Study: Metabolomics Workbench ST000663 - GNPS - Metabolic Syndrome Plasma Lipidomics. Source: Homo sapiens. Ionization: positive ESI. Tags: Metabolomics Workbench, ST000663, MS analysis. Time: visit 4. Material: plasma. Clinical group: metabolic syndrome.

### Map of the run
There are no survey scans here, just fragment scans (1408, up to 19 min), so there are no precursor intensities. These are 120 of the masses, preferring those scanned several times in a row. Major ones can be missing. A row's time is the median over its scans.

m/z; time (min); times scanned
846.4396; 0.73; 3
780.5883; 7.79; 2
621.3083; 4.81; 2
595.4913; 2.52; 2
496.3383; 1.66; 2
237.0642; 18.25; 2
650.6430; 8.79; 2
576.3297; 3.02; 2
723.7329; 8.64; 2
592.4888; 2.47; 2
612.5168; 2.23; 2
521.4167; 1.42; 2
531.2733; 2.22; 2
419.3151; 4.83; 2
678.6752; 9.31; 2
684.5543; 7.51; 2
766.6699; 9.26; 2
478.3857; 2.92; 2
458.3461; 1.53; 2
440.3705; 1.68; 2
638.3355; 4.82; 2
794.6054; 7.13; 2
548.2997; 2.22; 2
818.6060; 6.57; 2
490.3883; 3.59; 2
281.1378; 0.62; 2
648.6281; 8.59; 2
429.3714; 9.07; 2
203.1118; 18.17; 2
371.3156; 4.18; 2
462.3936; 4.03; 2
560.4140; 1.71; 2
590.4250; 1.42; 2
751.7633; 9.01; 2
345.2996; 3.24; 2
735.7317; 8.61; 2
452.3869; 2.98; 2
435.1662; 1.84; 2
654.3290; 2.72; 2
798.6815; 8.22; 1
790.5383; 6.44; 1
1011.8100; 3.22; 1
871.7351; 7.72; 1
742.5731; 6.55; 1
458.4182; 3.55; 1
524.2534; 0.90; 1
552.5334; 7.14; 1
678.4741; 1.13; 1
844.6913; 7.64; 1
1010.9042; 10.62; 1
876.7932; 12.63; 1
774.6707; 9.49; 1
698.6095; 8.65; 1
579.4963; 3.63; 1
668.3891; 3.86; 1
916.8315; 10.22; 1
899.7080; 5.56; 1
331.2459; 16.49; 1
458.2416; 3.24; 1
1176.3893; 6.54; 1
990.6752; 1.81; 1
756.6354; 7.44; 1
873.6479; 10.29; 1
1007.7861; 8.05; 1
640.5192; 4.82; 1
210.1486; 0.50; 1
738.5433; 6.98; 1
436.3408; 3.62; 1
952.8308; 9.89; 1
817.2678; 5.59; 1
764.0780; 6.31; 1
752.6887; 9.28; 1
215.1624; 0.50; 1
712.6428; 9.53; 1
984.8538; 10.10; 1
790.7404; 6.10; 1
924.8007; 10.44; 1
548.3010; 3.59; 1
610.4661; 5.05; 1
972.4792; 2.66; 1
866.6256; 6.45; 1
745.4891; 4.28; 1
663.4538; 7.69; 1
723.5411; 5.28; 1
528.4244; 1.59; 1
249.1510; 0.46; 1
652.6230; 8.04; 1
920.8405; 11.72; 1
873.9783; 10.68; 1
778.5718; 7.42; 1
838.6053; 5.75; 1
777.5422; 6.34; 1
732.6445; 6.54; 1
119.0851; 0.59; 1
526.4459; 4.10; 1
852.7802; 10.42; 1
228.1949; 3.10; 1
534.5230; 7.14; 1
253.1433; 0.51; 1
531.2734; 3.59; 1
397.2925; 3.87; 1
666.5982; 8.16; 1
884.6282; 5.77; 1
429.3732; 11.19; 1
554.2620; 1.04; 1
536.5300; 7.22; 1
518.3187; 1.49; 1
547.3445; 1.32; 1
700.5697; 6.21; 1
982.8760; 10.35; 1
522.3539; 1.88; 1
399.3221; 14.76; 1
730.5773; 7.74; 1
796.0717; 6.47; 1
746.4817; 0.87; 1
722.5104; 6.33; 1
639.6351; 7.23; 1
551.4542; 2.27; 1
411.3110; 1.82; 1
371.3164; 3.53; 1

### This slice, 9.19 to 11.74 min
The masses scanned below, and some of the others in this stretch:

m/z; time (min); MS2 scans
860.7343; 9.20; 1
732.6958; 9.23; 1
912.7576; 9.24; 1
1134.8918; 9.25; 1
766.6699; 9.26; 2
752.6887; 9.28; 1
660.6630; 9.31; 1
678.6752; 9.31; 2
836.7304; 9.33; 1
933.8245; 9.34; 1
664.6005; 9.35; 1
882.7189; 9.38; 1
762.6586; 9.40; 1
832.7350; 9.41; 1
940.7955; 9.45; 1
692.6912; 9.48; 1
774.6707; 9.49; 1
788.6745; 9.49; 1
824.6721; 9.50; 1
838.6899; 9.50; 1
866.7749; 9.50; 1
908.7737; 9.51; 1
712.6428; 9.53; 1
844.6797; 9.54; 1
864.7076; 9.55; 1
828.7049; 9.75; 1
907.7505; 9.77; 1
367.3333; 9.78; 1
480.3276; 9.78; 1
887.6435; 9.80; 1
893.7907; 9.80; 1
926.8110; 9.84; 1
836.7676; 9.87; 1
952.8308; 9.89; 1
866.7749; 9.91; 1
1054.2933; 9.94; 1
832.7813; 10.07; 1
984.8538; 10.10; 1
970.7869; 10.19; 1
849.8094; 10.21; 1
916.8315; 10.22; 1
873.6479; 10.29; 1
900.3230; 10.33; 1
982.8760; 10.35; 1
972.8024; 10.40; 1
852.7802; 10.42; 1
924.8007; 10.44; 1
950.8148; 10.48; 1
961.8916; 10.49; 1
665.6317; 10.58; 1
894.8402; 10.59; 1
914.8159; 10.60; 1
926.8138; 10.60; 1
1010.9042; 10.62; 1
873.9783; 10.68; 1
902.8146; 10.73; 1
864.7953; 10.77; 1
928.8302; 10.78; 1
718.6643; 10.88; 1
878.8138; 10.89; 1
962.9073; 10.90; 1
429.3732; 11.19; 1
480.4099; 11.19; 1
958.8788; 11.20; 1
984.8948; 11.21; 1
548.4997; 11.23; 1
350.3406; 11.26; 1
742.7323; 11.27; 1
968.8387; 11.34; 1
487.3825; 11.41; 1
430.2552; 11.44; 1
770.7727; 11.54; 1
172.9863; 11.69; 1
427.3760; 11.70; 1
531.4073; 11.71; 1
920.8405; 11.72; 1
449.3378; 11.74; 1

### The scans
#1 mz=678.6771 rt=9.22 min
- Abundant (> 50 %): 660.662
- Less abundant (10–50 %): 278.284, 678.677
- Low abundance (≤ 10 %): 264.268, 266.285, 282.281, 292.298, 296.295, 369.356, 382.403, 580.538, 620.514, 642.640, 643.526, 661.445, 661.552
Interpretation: C44H88NO3+; most likely C44H87NO3 as [M+H]+. No structure assigned. Estimated probability 0.97.

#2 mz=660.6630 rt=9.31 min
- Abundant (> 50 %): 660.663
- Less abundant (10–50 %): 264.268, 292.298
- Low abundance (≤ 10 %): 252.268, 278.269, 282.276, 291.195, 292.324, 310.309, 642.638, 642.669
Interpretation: Comes out with scan 1, and the two masses fit one molecule, C44H87NO3, as [M+H]+ there and [M+H-H2O]+ here. The ion is then C44H86NO2+.

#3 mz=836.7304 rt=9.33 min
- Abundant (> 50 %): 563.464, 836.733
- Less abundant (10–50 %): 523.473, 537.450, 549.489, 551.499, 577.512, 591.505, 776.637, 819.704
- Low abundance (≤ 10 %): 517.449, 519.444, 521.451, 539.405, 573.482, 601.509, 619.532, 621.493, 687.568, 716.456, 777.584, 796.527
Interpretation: The ion is C51H98NO7+. Estimated probability 0.99. Likely class: Glycerolipids.

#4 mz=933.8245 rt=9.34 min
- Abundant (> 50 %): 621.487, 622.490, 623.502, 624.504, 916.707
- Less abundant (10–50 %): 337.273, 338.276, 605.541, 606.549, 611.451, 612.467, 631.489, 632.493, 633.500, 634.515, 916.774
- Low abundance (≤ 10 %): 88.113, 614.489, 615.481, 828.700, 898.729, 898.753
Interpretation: Best ion formula, uncertain: C62H109O5+.

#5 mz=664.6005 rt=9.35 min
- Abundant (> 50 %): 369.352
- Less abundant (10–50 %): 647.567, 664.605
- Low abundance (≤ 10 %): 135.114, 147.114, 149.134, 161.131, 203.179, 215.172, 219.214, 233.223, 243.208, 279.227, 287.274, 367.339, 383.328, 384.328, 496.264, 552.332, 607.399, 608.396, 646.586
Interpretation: The ion is C45H78NO2+. A better scan would help confirm this. Estimated probability 0.97.

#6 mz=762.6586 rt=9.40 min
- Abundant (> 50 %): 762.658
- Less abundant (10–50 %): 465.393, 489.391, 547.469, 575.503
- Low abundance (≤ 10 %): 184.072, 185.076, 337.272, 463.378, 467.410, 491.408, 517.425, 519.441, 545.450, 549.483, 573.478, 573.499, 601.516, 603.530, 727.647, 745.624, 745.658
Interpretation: The ion is C47H88NO6+. Estimated probability 1.00.

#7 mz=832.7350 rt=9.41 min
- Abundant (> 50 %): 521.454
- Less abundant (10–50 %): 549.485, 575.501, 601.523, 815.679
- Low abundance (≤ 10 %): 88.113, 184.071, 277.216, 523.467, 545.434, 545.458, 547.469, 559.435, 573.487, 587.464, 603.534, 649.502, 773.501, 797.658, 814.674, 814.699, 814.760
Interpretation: C52H98NO6+; most likely C52H94O6 as [M+NH4]+. No structure assigned. Estimated probability 0.96. Likely class: Glycerolipids.

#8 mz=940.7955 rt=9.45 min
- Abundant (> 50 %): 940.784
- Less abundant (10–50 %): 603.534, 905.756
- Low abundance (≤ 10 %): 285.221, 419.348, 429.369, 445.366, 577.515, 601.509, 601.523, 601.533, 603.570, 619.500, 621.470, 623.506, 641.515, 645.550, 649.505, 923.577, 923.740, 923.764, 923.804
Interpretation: Best ion formula, uncertain: C59H106NO7+.

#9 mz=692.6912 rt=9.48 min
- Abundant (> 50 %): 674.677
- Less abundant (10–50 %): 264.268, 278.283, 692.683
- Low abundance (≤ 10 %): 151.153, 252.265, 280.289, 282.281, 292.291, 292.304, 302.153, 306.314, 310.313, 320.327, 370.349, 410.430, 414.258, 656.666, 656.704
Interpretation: Cer 18:1;O2/27:0, C45H89NO3, [M+H]+; ceramide by its class-specific fragments. Double-bond positions are not determined.

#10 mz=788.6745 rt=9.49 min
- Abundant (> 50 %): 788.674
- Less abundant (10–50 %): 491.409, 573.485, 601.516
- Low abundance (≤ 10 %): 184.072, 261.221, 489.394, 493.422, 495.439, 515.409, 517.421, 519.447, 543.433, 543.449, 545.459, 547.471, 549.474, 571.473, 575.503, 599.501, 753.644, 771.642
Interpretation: The ion is C49H90NO6+. Estimated probability 1.00.

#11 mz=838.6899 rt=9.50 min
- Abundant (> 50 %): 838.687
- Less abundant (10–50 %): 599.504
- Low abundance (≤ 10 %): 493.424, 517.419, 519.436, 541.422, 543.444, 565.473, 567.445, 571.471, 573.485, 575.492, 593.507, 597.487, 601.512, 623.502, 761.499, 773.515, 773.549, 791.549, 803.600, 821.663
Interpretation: The ion is C53H92NO6+. Estimated probability 0.96.

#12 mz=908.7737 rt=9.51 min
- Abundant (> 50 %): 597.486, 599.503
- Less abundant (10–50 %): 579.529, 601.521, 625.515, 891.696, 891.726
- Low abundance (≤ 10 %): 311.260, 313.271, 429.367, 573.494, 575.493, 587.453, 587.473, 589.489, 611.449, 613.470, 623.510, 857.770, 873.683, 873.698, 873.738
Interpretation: Best ion formula, uncertain: C58H102NO6+.

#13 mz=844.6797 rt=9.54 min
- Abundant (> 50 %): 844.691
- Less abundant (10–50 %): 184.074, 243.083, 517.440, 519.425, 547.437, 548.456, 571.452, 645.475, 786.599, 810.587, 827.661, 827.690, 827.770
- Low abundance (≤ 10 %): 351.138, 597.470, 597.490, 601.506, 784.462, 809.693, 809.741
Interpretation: PC 40:1, C48H94NO8P, [M+H]+; phosphatidylcholine by its class-specific fragments.

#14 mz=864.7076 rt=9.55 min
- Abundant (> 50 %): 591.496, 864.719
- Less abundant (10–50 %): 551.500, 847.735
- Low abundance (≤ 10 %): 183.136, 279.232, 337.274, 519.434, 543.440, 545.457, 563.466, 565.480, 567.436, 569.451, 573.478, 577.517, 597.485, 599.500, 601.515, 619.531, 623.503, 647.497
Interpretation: Best ion formula, uncertain: C55H94NO6+.

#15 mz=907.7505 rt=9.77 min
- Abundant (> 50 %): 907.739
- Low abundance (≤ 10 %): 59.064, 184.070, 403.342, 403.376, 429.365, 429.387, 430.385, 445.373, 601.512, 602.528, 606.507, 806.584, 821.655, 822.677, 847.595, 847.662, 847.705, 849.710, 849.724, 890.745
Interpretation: Best ion formula, uncertain: C57H99N2O6+. This ion alone may not settle the call. Estimated probability 0.84.

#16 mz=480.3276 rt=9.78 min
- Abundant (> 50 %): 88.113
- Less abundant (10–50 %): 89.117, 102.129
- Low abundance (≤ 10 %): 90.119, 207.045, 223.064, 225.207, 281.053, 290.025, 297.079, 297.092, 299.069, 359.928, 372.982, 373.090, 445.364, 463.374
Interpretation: By mass alone: 102.129 C6H16N+, 88.113 C5H14N+.

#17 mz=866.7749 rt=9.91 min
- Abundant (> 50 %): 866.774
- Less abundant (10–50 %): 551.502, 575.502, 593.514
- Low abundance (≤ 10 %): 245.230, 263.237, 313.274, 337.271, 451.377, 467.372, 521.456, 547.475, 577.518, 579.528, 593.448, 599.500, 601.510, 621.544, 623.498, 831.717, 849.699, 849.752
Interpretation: Losses from the precursor: NH3 to 849.752. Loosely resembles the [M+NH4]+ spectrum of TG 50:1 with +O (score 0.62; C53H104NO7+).

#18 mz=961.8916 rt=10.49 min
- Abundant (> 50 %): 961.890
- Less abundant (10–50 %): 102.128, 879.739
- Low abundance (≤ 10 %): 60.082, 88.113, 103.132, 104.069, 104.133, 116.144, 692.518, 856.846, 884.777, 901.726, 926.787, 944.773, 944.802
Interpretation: Best ion formula, uncertain: C60H117N2O6+. This ion alone may not settle the call.

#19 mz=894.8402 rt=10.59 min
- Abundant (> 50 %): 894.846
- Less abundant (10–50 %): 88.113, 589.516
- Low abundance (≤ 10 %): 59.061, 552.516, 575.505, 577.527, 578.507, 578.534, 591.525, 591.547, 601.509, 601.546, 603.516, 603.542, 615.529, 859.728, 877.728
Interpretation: Best ion formula, uncertain: C56H112NO6+. A better scan would help confirm this.

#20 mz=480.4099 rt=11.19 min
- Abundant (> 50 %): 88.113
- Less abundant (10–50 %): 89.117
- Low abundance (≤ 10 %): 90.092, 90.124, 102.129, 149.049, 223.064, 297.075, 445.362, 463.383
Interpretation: By mass alone: 90.092 C4H12NO+, 88.113 C5H14N+.

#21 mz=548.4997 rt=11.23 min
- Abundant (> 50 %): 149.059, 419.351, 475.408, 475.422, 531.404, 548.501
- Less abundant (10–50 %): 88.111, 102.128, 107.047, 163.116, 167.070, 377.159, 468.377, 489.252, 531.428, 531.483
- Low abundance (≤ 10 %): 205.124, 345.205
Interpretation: The ion is C35H66NO3+. A better scan would help confirm this. Much of the strong signal is not assigned to this ion.

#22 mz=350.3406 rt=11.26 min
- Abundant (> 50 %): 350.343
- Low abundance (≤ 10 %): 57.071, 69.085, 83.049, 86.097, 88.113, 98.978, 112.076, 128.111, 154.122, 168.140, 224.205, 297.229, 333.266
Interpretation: C23H44NO+; most likely C23H43NO as [M+H]+. No structure assigned. Estimated probability 0.73.

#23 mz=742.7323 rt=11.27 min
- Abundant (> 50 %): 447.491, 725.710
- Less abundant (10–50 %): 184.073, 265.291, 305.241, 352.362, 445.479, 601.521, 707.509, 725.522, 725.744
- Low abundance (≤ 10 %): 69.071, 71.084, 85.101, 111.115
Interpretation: Losses from the precursor: NH3 to 725.710. By mass alone: 85.101 C6H13+.

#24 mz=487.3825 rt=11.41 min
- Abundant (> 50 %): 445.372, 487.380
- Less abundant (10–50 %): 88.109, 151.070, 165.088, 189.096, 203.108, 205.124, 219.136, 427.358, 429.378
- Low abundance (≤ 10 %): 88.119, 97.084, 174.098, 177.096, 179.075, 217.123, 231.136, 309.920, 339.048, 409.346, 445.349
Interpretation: Losses from the precursor: C2H2O to 445.372.

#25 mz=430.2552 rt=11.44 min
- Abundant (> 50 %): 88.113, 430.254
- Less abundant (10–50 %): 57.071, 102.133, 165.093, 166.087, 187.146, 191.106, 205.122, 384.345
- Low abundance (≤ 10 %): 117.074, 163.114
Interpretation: By mass alone: 88.113 C5H14N+, 57.071 C4H9+.

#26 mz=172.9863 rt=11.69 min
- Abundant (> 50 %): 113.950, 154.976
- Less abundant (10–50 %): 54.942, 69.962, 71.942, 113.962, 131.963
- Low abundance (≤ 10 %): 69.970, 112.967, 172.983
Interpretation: Reads as inorganic or metal-containing ion. Estimated probability 0.80.

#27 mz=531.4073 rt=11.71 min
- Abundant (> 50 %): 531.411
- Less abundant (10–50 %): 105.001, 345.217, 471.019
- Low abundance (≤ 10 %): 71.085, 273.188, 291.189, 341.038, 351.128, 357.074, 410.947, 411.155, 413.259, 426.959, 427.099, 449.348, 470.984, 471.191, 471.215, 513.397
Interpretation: Losses from the precursor: H2O to 513.397. Best ion formula, uncertain: C30H59O5S+.

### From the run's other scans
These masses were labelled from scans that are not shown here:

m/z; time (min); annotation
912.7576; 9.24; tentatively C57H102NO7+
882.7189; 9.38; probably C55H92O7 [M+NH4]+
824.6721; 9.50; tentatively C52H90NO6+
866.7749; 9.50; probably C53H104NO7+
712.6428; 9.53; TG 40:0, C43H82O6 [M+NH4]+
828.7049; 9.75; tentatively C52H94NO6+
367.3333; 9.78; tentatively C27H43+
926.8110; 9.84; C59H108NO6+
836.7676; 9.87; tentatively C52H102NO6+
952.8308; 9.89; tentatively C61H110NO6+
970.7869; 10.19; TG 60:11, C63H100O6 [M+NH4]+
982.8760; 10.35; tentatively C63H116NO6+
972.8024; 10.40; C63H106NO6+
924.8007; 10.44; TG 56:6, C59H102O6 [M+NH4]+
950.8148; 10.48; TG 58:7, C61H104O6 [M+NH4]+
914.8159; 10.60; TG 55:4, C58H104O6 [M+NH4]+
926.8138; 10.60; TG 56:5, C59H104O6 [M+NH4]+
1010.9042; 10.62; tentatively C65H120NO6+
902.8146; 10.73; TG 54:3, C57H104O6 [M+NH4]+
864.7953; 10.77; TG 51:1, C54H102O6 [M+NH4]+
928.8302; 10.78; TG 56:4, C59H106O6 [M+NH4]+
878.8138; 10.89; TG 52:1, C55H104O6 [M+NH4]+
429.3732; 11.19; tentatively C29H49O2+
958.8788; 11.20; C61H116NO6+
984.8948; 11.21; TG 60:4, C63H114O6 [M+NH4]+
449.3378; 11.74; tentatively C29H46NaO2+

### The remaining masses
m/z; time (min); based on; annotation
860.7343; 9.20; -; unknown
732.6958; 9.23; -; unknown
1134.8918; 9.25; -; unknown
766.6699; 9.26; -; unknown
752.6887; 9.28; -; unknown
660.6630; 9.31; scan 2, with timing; probably [M+H-H2O]+ of the molecule that gives 678.6752 (C44H87NO3)
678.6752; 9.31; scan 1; probably C44H87NO3 [M+H]+
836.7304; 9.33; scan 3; C51H98NO7+
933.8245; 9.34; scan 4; tentatively C62H109O5+
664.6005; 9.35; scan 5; probably C45H78NO2+
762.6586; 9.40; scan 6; C47H88NO6+
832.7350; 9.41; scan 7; probably C52H94O6 [M+NH4]+
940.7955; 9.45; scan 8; tentatively C59H106NO7+
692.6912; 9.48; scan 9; Cer 18:1;O2/27:0, C45H89NO3 [M+H]+
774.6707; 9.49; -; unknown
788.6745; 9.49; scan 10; C49H90NO6+
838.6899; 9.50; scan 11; C53H92NO6+
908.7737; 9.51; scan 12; tentatively C58H102NO6+
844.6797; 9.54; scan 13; PC 40:1, C48H94NO8P [M+H]+
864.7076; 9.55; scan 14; tentatively C55H94NO6+
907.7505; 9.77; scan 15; tentatively C57H99N2O6+
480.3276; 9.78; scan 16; unknown
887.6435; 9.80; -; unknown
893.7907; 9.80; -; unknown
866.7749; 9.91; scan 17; unknown
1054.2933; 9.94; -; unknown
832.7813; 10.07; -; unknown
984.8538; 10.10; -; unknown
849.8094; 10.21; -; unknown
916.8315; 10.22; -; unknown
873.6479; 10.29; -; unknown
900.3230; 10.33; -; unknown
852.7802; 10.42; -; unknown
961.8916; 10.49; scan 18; tentatively C60H117N2O6+
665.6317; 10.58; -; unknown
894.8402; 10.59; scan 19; tentatively C56H112NO6+
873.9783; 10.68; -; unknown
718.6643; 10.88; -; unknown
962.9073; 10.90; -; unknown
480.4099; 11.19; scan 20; unknown
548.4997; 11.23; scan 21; probably C35H66NO3+ (the spectrum may be mixed)
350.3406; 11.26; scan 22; probably C23H43NO [M+H]+
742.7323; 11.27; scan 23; unknown
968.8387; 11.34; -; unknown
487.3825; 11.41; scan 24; unknown
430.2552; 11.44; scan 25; unknown
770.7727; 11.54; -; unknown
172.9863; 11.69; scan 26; probably an inorganic or metal-containing ion
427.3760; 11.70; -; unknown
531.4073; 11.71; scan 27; tentatively C30H59O5S+
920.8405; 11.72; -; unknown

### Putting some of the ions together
- At 9.31 min, 2 masses probably come from one molecule, C44H87NO3: 678.6752 [M+H]+ and 660.6630 [M+H-H2O]+.